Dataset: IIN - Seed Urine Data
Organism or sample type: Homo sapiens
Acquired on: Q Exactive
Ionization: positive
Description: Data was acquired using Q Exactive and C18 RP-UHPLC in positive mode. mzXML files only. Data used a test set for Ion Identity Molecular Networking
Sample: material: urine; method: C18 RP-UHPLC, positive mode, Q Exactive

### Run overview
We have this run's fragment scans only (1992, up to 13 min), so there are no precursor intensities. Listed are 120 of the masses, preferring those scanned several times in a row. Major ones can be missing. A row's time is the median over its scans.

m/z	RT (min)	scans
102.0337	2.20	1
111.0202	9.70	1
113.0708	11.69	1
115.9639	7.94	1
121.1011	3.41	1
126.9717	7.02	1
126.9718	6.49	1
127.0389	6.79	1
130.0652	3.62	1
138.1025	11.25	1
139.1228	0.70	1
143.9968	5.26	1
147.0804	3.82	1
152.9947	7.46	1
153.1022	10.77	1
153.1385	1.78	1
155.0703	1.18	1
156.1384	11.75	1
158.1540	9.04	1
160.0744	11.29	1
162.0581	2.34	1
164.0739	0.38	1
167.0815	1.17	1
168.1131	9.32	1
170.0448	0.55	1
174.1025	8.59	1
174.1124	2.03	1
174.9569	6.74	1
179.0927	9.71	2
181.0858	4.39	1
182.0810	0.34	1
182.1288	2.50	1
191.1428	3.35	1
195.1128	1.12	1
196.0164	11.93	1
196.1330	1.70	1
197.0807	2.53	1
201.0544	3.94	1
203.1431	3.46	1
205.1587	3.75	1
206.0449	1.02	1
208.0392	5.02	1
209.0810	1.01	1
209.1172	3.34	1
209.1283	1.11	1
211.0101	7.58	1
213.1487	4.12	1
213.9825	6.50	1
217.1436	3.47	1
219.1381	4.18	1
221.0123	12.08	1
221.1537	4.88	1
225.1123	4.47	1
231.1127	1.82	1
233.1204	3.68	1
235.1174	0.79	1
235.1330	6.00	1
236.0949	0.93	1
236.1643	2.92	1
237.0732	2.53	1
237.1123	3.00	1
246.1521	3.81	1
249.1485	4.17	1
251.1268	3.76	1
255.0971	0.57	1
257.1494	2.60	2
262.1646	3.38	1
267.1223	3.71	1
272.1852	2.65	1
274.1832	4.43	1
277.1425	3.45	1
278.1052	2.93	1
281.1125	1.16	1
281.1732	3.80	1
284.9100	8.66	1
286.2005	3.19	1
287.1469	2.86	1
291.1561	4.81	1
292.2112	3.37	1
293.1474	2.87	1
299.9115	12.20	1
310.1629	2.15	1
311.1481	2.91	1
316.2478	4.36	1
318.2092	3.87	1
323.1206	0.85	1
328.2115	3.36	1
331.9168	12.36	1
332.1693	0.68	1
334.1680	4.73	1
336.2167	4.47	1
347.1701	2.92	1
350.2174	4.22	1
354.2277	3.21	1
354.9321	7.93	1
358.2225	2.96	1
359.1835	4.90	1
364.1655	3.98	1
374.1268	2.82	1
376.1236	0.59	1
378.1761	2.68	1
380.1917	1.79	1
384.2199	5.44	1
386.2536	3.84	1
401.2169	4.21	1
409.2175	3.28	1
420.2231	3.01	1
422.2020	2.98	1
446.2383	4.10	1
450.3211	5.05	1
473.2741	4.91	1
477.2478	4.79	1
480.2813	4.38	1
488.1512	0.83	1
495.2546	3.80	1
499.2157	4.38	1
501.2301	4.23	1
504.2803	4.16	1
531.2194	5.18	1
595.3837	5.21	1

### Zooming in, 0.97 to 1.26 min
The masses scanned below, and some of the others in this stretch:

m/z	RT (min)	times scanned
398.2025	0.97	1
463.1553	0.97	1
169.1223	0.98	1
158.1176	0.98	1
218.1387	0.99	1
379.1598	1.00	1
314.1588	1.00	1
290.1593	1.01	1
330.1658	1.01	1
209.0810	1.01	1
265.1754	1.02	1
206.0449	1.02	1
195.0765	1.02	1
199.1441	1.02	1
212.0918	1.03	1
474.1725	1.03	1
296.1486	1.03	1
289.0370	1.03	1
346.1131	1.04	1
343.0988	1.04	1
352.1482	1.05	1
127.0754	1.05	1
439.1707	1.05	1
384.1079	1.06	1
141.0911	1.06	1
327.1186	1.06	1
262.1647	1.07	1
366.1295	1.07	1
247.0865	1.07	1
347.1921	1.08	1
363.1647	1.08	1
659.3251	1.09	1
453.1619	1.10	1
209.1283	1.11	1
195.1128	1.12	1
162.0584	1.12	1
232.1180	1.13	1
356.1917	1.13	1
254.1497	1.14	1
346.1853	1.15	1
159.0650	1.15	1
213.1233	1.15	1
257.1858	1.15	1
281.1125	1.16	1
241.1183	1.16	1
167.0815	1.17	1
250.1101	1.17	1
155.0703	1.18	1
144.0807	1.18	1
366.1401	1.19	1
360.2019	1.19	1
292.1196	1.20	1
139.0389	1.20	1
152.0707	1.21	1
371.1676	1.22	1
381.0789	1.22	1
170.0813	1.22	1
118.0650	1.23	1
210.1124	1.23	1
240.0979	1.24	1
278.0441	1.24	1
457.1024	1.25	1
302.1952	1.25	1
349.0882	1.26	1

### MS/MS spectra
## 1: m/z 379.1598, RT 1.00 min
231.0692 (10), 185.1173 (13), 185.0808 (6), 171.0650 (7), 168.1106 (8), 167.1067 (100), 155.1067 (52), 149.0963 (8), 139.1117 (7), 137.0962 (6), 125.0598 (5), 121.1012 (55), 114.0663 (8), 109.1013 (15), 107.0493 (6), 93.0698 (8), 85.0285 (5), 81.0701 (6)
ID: Ion formula probably C16H27O10+.
Peaks:
- 185.1173 = C10H17O3+
- 185.0808 = C9H13O4+
- 171.0650 = C8H11O4+
- 167.1067 = C10H15O2+
- 155.1067 = C9H15O2+
- 149.0963 = C10H13O+
- 139.1117 = C9H15O+
- 137.0962 = C9H13O+
- 125.0598 = C7H9O2+
- 121.1012 = C9H13+
- 109.1013 = C8H13+
- 107.0493 = C7H7O+
- 93.0698 = C7H9+
- 85.0285 = C4H5O2+
- 81.0701 = C6H9+

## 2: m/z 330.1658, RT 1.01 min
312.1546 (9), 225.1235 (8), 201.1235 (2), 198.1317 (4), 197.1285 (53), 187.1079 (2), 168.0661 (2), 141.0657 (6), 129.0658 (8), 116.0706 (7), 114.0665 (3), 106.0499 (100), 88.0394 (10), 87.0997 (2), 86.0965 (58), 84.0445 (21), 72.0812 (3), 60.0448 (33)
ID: Composition C14H24N3O6+; not identified further. Likely class: Carboxylic acids and derivatives.
Possible structures (probability):
- Glu-Leu-Ser, CC(C)CC(NC(=O)C(N)CCC(=O)O)C(=O)NC(CO)C(=O)O as [M+H-H2O]+ (12%)
- CC(C)CC(NC(=O)C1CCC(=O)N1)C(=O)NC(CO)C(=O)O as [M+H]+ (in silico) (7%)
- Glu-Ile-Ser, CCC(C)C(NC(=O)C(N)CCC(=O)O)C(=O)NC(CO)C(=O)O as [M+H-H2O]+ (4%)
- other (77%)
Peaks:
- 312.1546 = C14H22N3O5+
- 225.1235 = C11H17N2O3+
- 197.1285 = C10H17N2O2+
- 141.0657 = C6H9N2O2+
- 129.0658 = C5H9N2O2+
- 116.0706 = C5H10NO2+
- 106.0499 = C3H8NO3+
- 88.0394 = C3H6NO2+
- 86.0965 = C5H12N+
- 84.0445 = C4H6NO+
- 60.0448 = C2H6NO+

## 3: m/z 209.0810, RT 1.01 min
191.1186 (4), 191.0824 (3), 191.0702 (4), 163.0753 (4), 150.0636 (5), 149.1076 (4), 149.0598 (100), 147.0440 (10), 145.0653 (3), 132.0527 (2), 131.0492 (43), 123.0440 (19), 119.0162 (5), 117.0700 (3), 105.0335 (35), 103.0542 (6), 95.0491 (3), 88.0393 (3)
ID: Composition C11H13O4+; not identified further.
Peaks:
- 149.0598 = C9H9O2+
- 147.0440 = C9H7O2+
- 131.0492 = C9H7O+
- 123.0440 = C7H7O2+
- 105.0335 = C7H5O+
- 103.0542 = C8H7+

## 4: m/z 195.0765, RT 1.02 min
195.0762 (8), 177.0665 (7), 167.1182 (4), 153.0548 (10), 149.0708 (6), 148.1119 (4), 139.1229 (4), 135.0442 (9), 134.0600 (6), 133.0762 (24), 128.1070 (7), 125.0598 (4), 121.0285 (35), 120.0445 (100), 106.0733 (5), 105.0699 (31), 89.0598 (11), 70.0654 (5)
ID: Composition C9H11N2O3+; not identified further.
Peaks:
- 195.0762 = C9H11N2O3+ (precursor)
- 177.0665 = C9H9N2O2+
- 153.0548 = C8H9O3+
- 149.0708 = C8H9N2O+
- 135.0442 = C8H7O2+
- 134.0600 = C8H8NO+
- 133.0762 = C8H9N2+
- 121.0285 = C7H5O2+
- 120.0445 = C7H6NO+
- 105.0699 = C8H9+
- 70.0654 = C4H8N+

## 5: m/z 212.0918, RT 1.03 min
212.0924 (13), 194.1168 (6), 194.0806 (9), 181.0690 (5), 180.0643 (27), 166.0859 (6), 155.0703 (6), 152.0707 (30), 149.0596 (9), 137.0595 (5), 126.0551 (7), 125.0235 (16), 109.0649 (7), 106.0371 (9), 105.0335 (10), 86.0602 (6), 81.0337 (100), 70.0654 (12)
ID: Likely formula C10H13NO4 ([M+H]+, ion C10H14NO4+).
Possible structures for C10H13NO4 [M+H]+ (probability):
- 1-(furan-2-ylmethyl)-4-hydroxypyrrolidine-2-carboxylic acid, O=C(O)C1CC(O)CN1Cc1ccco1 (7%)
- 5-(furan-2-ylmethylamino)-5-oxopentanoic acid, O=C(O)CCCC(=O)NCc1ccco1 (6%)
- other (87%)
Peaks:
- 212.0924 = C10H14NO4+ (precursor)
- 194.0806 = C10H12NO3+
- 166.0859 = C9H12NO2+
- 155.0703 = C8H11O3+
- 152.0707 = C8H10NO2+
- 149.0596 = C9H9O2+
- 137.0595 = C8H9O2+
- 126.0551 = C6H8NO2+
- 125.0235 = C6H5O3+
- 109.0649 = C7H9O+
- 105.0335 = C7H5O+
- 86.0602 = C4H8NO+
- 81.0337 = C5H5O+
- 70.0654 = C4H8N+

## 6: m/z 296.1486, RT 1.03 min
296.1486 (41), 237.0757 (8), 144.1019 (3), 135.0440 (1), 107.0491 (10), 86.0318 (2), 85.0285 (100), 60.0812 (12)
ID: Composition C15H22NO5+; not identified further. Likely class: Fatty Acyls.
Possible structures for C15H21NO5 [M+H]+ (probability):
- 4-hydroxyphenylacetoylcarnitine, C[N+](C)(C)CC(CC(=O)[O-])OC(=O)Cc1ccc(O)cc1 (28%)
- C[N+](C)(C)CC(CC(=O)[O-])OC(=O)Cc1cccc(O)c1 (in silico) (3%)
- other (69%)
Peaks:
- 296.1486 = C15H22NO5+ (precursor)
- 237.0757 = C12H13O5+
- 107.0491 = C7H7O+
- 85.0285 = C4H5O2+
- 60.0812 = C3H10N+

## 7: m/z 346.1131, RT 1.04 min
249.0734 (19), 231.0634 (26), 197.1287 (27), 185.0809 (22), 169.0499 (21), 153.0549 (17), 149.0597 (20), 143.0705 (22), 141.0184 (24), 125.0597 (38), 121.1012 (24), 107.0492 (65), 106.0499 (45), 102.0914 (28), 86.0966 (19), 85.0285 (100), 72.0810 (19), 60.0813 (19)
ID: Composition C14H20NO9+; not identified further.
Peaks:
- 185.0809 = C9H13O4+
- 169.0499 = C8H9O4+
- 153.0549 = C8H9O3+
- 149.0597 = C9H9O2+
- 143.0705 = C7H11O3+
- 141.0184 = C6H5O4+
- 125.0597 = C7H9O2+
- 121.1012 = C9H13+
- 107.0492 = C7H7O+
- 106.0499 = C3H8NO3+
- 102.0914 = C5H12NO+
- 86.0966 = C5H12N+
- 85.0285 = C4H5O2+
- 72.0810 = C4H10N+
- 60.0813 = C3H10N+

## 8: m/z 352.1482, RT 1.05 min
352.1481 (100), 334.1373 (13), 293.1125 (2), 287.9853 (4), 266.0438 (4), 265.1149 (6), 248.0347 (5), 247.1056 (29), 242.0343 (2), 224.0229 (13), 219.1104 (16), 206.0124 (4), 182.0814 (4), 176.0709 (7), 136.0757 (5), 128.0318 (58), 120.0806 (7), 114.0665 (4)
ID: Likely formula C14H23N3O6 ([M+Na]+, ion C14H23N3NaO6+).
Peaks:
- 352.1481 = C14H23N3NaO6+ (precursor)
- 334.1373 = C14H21N3NaO5+
- 265.1149 = C11H18N2NaO4+
- 247.1056 = C11H16N2NaO3+
- 219.1104 = C10H16N2NaO2+
- 182.0814 = C9H12NO3+
- 176.0709 = C10H10NO2+
- 136.0757 = C8H10NO+
- 128.0318 = C3H7NNaO3+
- 120.0806 = C8H10N+
- 114.0665 = C4H8N3O+

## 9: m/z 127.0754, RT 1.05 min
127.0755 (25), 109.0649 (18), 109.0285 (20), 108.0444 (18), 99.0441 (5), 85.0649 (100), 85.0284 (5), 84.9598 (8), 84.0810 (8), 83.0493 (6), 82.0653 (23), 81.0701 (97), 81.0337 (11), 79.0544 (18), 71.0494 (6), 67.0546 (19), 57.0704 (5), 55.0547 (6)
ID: Composition C7H11O2+; not identified further.
Peaks:
- 127.0755 = C7H11O2+ (precursor)
- 109.0649 = C7H9O+
- 99.0441 = C5H7O2+
- 85.0649 = C5H9O+
- 85.0284 = C4H5O2+
- 83.0493 = C5H7O+
- 81.0701 = C6H9+
- 81.0337 = C5H5O+
- 79.0544 = C6H7+
- 71.0494 = C4H7O+
- 67.0546 = C5H7+
- 57.0704 = C4H9+
- 55.0547 = C4H7+

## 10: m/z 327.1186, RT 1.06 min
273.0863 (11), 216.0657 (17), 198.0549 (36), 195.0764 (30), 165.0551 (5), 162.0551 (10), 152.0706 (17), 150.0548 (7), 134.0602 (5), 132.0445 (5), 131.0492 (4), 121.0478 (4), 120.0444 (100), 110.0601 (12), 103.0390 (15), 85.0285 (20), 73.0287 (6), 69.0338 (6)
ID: Likely formula C14H18N2O7 ([M+H]+, ion C14H19N2O7+).
Peaks:
- 273.0863 = C14H13N2O4+
- 216.0657 = C12H10NO3+
- 198.0549 = C12H8NO2+
- 195.0764 = C9H11N2O3+
- 165.0551 = C9H9O3+
- 162.0551 = C9H8NO2+
- 152.0706 = C8H10NO2+
- 150.0548 = C8H8NO2+
- 134.0602 = C8H8NO+
- 132.0445 = C8H6NO+
- 131.0492 = C9H7O+
- 120.0444 = C7H6NO+
- 110.0601 = C6H8NO+
- 103.0390 = C4H7O3+
- 85.0285 = C4H5O2+
- 73.0287 = C3H5O2+
- 69.0338 = C4H5O+

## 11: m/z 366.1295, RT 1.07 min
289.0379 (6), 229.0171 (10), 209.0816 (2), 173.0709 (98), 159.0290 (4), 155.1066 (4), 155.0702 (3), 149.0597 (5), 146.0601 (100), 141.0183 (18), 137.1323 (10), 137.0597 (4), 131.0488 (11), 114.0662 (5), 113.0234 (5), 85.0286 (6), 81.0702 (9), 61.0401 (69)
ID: Ion formula probably C16H20N3O7+.
Peaks:
- 173.0709 = C10H9N2O+
- 159.0290 = C6H7O5+
- 155.1066 = C9H15O2+
- 149.0597 = C9H9O2+
- 146.0601 = C9H8NO+
- 141.0183 = C6H5O4+
- 137.1323 = C10H17+
- 137.0597 = C8H9O2+
- 131.0488 = C9H7O+
- 114.0662 = C4H8N3O+
- 113.0234 = C5H5O3+
- 85.0286 = C4H5O2+
- 81.0702 = C6H9+

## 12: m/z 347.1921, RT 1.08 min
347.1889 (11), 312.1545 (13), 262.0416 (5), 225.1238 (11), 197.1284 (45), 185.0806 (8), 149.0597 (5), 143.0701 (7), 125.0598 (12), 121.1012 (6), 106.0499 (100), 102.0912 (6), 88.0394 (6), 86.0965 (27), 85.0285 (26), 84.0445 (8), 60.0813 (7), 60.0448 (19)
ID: Appears at about the same time as scan 8, and together they fit one molecule, C14H23N3O6, as [M+Na]+ there and [M+NH4]+ here. The ion is then C14H27N4O6+.
Possible structures (probability):
- Gln-Ile-Ser, CCC(C)C(NC(=O)C(N)CCC(N)=O)C(=O)NC(CO)C(=O)O as [M+H]+ (5%)
- Gln-Leu-Ser, CC(C)CC(NC(=O)C(N)CCC(N)=O)C(=O)NC(CO)C(=O)O as [M+H]+ (5%)
- CC(C)CC(NC(=O)C1CCC(=O)N1)C(=O)NC(CO)C(=O)O as [M+NH4]+ (in silico) (4%)
- other (86%)
Peaks:
- 347.1889 = C14H27N4O6+ (precursor)
- 312.1545 = C14H22N3O5+
- 225.1238 = C11H17N2O3+
- 197.1284 = C10H17N2O2+
- 185.0806 = C9H13O4+
- 149.0597 = C9H9O2+
- 143.0701 = C7H11O3+
- 125.0598 = C7H9O2+
- 121.1012 = C9H13+
- 106.0499 = C3H8NO3+
- 102.0912 = C5H12NO+
- 88.0394 = C3H6NO2+
- 86.0965 = C5H12N+
- 85.0285 = C4H5O2+
- 84.0445 = C4H6NO+
- 60.0813 = C3H10N+
- 60.0448 = C2H6NO+

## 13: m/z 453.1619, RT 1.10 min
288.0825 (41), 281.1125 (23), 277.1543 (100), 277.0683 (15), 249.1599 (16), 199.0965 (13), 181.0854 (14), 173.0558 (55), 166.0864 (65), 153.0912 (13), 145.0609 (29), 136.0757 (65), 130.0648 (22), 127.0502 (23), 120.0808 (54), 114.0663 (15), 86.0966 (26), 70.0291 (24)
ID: Likely formula C19H24N4O9 ([M+H]+, ion C19H25N4O9+).
Possible structures for C19H24N4O9 [M+H]+ (probability):
- NCC(=O)NC(CC(=O)O)C(=O)NC(CC(=O)O)C(=O)NC(Cc1ccccc1)C(=O)O (in silico) (7%)
- NC(CC(=O)O)C(=O)NCC(=O)NC(CC(=O)O)C(=O)NC(Cc1ccccc1)C(=O)O (in silico) (4%)
- other (89%)
Peaks:
- 288.0825 = C10H14N3O7+
- 281.1125 = C13H17N2O5+
- 277.1543 = C15H21N2O3+
- 277.0683 = C12H11N3O5+•
- 249.1599 = C14H21N2O2+
- 199.0965 = C10H15O4+
- 181.0854 = C10H13O3+
- 173.0558 = C6H9N2O4+
- 166.0864 = C9H12NO2+
- 153.0912 = C9H13O2+
- 145.0609 = C5H9N2O3+
- 136.0757 = C8H10NO+
- 130.0648 = C9H8N+
- 127.0502 = C5H7N2O2+
- 120.0808 = C8H10N+
- 114.0663 = C4H8N3O+
- 86.0966 = C5H12N+
- 70.0291 = C3H4NO+

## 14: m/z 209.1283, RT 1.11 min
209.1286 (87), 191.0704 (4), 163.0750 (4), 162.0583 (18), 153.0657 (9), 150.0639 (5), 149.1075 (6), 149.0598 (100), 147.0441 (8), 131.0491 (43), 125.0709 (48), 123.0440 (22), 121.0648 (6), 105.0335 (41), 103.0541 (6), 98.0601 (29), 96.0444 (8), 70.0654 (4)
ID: Composition C11H17N2O2+; not identified further.
Peaks:
- 209.1286 = C11H17N2O2+ (precursor)
- 163.0750 = C10H11O2+
- 153.0657 = C7H9N2O2+
- 149.1075 = C9H13N2+
- 149.0598 = C9H9O2+
- 131.0491 = C9H7O+
- 125.0709 = C6H9N2O+
- 123.0440 = C7H7O2+
- 121.0648 = C8H9O+
- 105.0335 = C7H5O+
- 103.0541 = C8H7+
- 98.0601 = C5H8NO+
- 96.0444 = C5H6NO+
- 70.0654 = C4H8N+

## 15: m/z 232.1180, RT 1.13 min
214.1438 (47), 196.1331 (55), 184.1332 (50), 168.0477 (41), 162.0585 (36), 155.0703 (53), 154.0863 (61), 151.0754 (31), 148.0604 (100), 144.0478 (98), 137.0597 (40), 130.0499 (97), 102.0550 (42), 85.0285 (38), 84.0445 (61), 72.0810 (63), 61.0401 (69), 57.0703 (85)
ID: Likely formula C10H17NO5 ([M+H]+, ion C10H18NO5+). Likely class: Carboxylic acids and derivatives.
Possible structures for C10H17NO5 [M+H]+ (probability):
- CC(C)CC(=O)NC(CCC(=O)O)C(=O)O (19%)
- 2-(2-methylbutanoylamino)pentanedioic acid, CCC(C)C(=O)NC(CCC(=O)O)C(=O)O (10%)
- other (71%)
Peaks:
- 155.0703 = C8H11O3+
- 154.0863 = C8H12NO2+
- 151.0754 = C9H11O2+
- 148.0604 = C5H10NO4+
- 137.0597 = C8H9O2+
- 130.0499 = C5H8NO3+
- 102.0550 = C4H8NO2+
- 85.0285 = C4H5O2+
- 84.0445 = C4H6NO+
- 72.0810 = C4H10N+
- 57.0703 = C4H9+

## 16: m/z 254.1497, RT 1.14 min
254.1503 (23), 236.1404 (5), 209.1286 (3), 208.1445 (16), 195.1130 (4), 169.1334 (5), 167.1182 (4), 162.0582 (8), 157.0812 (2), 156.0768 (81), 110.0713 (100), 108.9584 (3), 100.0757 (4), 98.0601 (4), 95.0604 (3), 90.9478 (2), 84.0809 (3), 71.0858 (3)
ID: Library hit: CCCCCC(=O)NC(Cc1c[nH]cn1)C(=O)O; C12H19N3O3; [M+H]+. Isomers are not excluded.
Peaks:
- 254.1503 = C12H20N3O3+ (precursor)
- 236.1404 = C12H18N3O2+
- 209.1286 = C11H17N2O2+
- 208.1445 = C11H18N3O+
- 195.1130 = C10H15N2O2+
- 169.1334 = C9H17N2O+
- 167.1182 = C9H15N2O+
- 156.0768 = C6H10N3O2+ from *NC(Cc1c[nH]cn1)C(=O)O
- 110.0713 = C5H8N3+ histidine immonium
- 100.0757 = C5H10NO+
- 95.0604 = C5H7N2+
- 84.0809 = C5H10N+
- 71.0858 = C5H11+ from *CCCCC

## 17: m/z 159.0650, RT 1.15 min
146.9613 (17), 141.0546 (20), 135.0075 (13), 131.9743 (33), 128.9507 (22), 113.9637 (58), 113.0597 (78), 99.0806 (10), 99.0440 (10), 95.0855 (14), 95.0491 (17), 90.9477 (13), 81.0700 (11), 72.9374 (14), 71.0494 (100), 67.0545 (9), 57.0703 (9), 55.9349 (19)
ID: Likely formula C7H10O4 ([M+H]+, ion C7H11O4+).
Peaks:
- 141.0546 = C7H9O3+
- 113.0597 = C6H9O2+
- 99.0440 = C5H7O2+
- 95.0491 = C6H7O+
- 81.0700 = C6H9+
- 71.0494 = C4H7O+
- 67.0545 = C5H7+
- 57.0703 = C4H9+

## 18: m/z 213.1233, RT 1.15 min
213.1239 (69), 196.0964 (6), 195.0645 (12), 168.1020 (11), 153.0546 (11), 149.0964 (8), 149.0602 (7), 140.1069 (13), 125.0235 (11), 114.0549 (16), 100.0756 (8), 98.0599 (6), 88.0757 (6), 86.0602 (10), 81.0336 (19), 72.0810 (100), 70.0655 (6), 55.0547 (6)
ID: Likely formula C10H16N2O3 ([M+H]+, ion C10H17N2O3+). Likely class: Carboxylic acids and derivatives.
Peaks:
- 213.1239 = C10H17N2O3+ (precursor)
- 196.0964 = C10H14NO3+
- 168.1020 = C9H14NO2+
- 153.0546 = C8H9O3+
- 149.0602 = C9H9O2+
- 140.1069 = C8H14NO+
- 125.0235 = C6H5O3+
- 114.0549 = C5H8NO2+
- 100.0756 = C5H10NO+
- 98.0599 = C5H8NO+
- 88.0757 = C4H10NO+
- 86.0602 = C4H8NO+
- 81.0336 = C5H5O+
- 72.0810 = C4H10N+
- 70.0655 = C4H8N+
- 55.0547 = C4H7+

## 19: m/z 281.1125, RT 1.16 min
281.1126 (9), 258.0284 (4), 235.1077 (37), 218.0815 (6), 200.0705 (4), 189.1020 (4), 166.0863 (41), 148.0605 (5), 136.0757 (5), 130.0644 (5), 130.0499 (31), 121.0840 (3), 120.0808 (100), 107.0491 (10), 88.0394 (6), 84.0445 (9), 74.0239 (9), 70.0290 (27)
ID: Composition C13H17N2O5+; not identified further.
Peaks:
- 281.1126 = C13H17N2O5+ (precursor)
- 235.1077 = C12H15N2O3+
- 218.0815 = C12H12NO3+
- 200.0705 = C12H10NO2+
- 166.0863 = C9H12NO2+
- 148.0605 = C5H10NO4+
- 136.0757 = C8H10NO+
- 130.0644 = C9H8N+
- 130.0499 = C5H8NO3+
- 120.0808 = C8H10N+
- 107.0491 = C7H7O+
- 88.0394 = C3H6NO2+
- 84.0445 = C4H6NO+
- 74.0239 = C2H4NO2+
- 70.0290 = C3H4NO+

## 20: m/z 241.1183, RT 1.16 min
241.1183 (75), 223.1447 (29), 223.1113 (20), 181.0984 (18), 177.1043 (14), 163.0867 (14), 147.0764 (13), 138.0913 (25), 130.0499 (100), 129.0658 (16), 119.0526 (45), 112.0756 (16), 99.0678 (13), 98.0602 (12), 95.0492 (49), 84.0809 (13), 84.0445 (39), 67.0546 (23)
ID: Composition C11H17N2O4+; not identified further. Likely class: Carboxylic acids and derivatives.
Possible structures for C11H16N2O4 [M+H]+ (probability):
- CC=CC=CC(=O)NC(CCC(N)=O)C(=O)O (14%)
- other (86%)
Peaks:
- 241.1183 = C11H17N2O4+ (precursor)
- 163.0867 = C9H11N2O+
- 147.0764 = C5H11N2O3+
- 138.0913 = C8H12NO+
- 130.0499 = C5H8NO3+
- 129.0658 = C5H9N2O2+
- 112.0756 = C6H10NO+
- 98.0602 = C5H8NO+
- 95.0492 = C6H7O+
- 84.0809 = C5H10N+
- 84.0445 = C4H6NO+
- 67.0546 = C5H7+

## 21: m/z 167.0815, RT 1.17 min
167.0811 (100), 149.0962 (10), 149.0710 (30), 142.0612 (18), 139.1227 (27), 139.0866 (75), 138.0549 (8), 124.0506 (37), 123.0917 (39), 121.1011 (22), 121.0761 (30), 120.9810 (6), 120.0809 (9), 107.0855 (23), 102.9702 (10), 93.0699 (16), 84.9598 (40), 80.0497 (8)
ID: Likely formula C8H10N2O2 ([M+H]+, ion C8H11N2O2+).
Peaks:
- 167.0811 = C8H11N2O2+ (precursor)
- 149.0710 = C8H9N2O+
- 139.0866 = C7H11N2O+
- 138.0549 = C7H8NO2+
- 123.0917 = C7H11N2+
- 121.0761 = C7H9N2+
- 93.0699 = C7H9+
- 80.0497 = C5H6N+

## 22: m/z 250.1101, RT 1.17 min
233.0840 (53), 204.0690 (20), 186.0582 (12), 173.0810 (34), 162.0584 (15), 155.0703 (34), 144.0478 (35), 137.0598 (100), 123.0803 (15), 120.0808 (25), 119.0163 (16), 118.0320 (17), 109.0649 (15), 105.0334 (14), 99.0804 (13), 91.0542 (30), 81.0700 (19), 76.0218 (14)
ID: Ion formula probably C10H20NO4S+.
Peaks:
- 233.0840 = C10H17O4S+
- 204.0690 = C8H14NO3S+
- 186.0582 = C8H12NO2S+
- 173.0810 = C8H13O4+
- 162.0584 = C6H12NO2S+
- 155.0703 = C8H11O3+
- 144.0478 = C6H10NOS+
- 137.0598 = C8H9O2+
- 123.0803 = C8H11O+
- 120.0808 = C8H10N+
- 119.0163 = C4H7O2S+
- 118.0320 = C4H8NOS+
- 109.0649 = C7H9O+
- 105.0334 = C7H5O+
- 99.0804 = C6H11O+
- 91.0542 = C7H7+
- 81.0700 = C6H9+
- 76.0218 = C2H6NS+

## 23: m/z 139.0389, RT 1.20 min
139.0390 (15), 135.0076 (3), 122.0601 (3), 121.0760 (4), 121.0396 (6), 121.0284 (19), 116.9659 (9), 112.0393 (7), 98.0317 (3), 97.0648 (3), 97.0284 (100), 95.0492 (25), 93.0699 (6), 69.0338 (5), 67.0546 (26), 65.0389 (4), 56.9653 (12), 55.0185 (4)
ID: Composition C7H7O3+; not identified further.
Peaks:
- 139.0390 = C7H7O3+ (precursor)
- 121.0284 = C7H5O2+
- 97.0284 = C5H5O2+
- 95.0492 = C6H7O+
- 69.0338 = C4H5O+
- 67.0546 = C5H7+
- 55.0185 = C3H3O+

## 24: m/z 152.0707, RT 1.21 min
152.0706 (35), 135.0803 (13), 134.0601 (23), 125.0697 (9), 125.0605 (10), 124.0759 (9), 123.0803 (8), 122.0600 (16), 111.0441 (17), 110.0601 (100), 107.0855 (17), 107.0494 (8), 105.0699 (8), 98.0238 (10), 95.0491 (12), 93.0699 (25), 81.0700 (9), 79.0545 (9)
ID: Composition C8H10NO2+; not identified further.
Peaks:
- 152.0706 = C8H10NO2+ (precursor)
- 134.0601 = C8H8NO+
- 125.0605 = C7H9O2+
- 124.0759 = C7H10NO+
- 122.0600 = C7H8NO+
- 111.0441 = C6H7O2+
- 110.0601 = C6H8NO+
- 107.0494 = C7H7O+
- 98.0238 = C4H4NO2+
- 95.0491 = C6H7O+
- 93.0699 = C7H9+
- 81.0700 = C6H9+
- 79.0545 = C6H7+

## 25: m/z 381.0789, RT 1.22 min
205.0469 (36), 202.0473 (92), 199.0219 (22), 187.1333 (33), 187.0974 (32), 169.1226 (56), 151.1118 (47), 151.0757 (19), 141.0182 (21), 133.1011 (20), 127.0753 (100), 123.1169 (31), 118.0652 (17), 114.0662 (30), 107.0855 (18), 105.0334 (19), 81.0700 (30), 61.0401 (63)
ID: Neutral losses: C6H8O6 to 205.0469. Low-mass fragments fit 169.1226 C10H17O2+, 151.1118 C10H15O+, 151.0757 C9H11O2+, 133.1011 C10H13+, 127.0753 C7H11O2+, 123.1169 C9H15+, 118.0652 C8H8N+, 114.0662 C4H8N3O+, 107.0855 C8H11+, 81.0700 C6H9+.

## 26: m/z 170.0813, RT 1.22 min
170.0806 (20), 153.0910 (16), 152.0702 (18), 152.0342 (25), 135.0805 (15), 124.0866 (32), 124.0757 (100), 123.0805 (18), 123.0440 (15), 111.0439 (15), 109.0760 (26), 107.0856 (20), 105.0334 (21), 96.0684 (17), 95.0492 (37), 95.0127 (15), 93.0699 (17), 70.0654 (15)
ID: Composition C8H12NO3+; not identified further.
Peaks:
- 170.0806 = C8H12NO3+ (precursor)
- 152.0702 = C8H10NO2+
- 124.0757 = C7H10NO+
- 123.0440 = C7H7O2+
- 111.0439 = C6H7O2+
- 105.0334 = C7H5O+
- 95.0492 = C6H7O+
- 95.0127 = C5H3O2+
- 93.0699 = C7H9+
- 70.0654 = C4H8N+

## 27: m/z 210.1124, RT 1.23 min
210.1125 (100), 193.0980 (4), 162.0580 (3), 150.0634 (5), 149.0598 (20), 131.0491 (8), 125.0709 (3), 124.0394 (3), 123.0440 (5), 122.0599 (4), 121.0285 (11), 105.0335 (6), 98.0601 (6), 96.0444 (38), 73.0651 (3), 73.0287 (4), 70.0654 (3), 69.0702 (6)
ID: Composition C11H16NO3+; not identified further.
Peaks:
- 210.1125 = C11H16NO3+ (precursor)
- 149.0598 = C9H9O2+
- 131.0491 = C9H7O+
- 124.0394 = C6H6NO2+
- 123.0440 = C7H7O2+
- 122.0599 = C7H8NO+
- 121.0285 = C7H5O2+
- 105.0335 = C7H5O+
- 98.0601 = C5H8NO+
- 96.0444 = C5H6NO+
- 73.0651 = C4H9O+
- 73.0287 = C3H5O2+
- 70.0654 = C4H8N+
- 69.0702 = C5H9+

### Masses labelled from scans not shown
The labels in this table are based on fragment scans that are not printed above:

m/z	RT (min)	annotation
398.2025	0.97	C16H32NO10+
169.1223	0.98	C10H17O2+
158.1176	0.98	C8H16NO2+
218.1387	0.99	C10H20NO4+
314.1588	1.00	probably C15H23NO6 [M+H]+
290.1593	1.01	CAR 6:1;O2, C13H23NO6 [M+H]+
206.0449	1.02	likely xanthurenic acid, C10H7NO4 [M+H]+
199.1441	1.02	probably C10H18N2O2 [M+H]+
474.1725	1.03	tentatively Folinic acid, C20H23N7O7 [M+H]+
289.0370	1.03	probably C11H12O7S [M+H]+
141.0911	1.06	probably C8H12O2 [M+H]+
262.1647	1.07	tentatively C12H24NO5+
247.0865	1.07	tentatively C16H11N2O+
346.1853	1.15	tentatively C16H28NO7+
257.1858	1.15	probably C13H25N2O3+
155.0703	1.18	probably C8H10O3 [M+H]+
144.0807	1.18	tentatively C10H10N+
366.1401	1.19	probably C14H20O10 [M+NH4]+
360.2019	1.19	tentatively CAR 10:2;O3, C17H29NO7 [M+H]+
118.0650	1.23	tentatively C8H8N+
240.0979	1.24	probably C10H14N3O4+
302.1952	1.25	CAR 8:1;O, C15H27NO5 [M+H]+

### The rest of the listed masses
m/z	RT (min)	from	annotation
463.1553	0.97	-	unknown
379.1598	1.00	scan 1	tentatively C16H27O10+
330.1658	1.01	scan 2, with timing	probably [M+H]+ of the molecule that gives 347.1921 (C14H23N3O6)
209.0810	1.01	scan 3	C11H13O4+
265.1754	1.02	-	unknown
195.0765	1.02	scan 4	C9H11N2O3+
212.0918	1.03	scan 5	probably C10H13NO4 [M+H]+
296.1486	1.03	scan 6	C15H22NO5+
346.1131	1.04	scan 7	C14H20NO9+
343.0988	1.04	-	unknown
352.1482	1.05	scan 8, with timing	probably [M+Na]+ of the molecule that gives 347.1921 (C14H23N3O6)
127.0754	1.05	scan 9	C7H11O2+
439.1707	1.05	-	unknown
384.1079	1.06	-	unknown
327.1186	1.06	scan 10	probably C14H18N2O7 [M+H]+
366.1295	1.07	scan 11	tentatively C16H20N3O7+
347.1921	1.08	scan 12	probably C14H23N3O6 [M+NH4]+
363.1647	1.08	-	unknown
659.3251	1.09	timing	probably [2M+H]+ of the molecule that gives 347.1921 (C14H23N3O6)
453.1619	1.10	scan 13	probably C19H24N4O9 [M+H]+
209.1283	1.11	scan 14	C11H17N2O2+
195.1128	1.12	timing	probably [M+H-H2O]+ of the molecule that gives 213.1233 (C10H16N2O3)
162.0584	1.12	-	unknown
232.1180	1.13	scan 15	probably C10H17NO5 [M+H]+
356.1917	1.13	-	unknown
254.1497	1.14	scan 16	putatively CCCCCC(=O)NC(Cc1c[nH]cn1)C(=O)O, C12H19N3O3 [M+H]+
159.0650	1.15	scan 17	probably C7H10O4 [M+H]+
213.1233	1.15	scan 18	probably C10H16N2O3 [M+H]+
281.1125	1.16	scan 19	C13H17N2O5+
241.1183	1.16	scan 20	C11H17N2O4+
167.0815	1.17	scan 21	probably C8H10N2O2 [M+H]+
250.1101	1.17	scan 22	tentatively C10H20NO4S+
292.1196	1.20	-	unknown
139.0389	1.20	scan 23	C7H7O3+
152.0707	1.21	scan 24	C8H10NO2+
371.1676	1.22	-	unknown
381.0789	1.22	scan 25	unknown
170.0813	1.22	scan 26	C8H12NO3+
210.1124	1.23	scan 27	C11H16NO3+
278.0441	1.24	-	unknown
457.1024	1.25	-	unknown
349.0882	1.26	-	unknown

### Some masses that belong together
- At 1.08 min, 4 masses probably come from one molecule, C14H23N3O6: 347.1921 [M+NH4]+, 330.1658 [M+H]+, 352.1482 [M+Na]+ and 659.3251 [2M+H]+.
- At 1.15 min, 2 masses probably come from one molecule, C10H16N2O3: 213.1233 [M+H]+ and 195.1128 [M+H-H2O]+.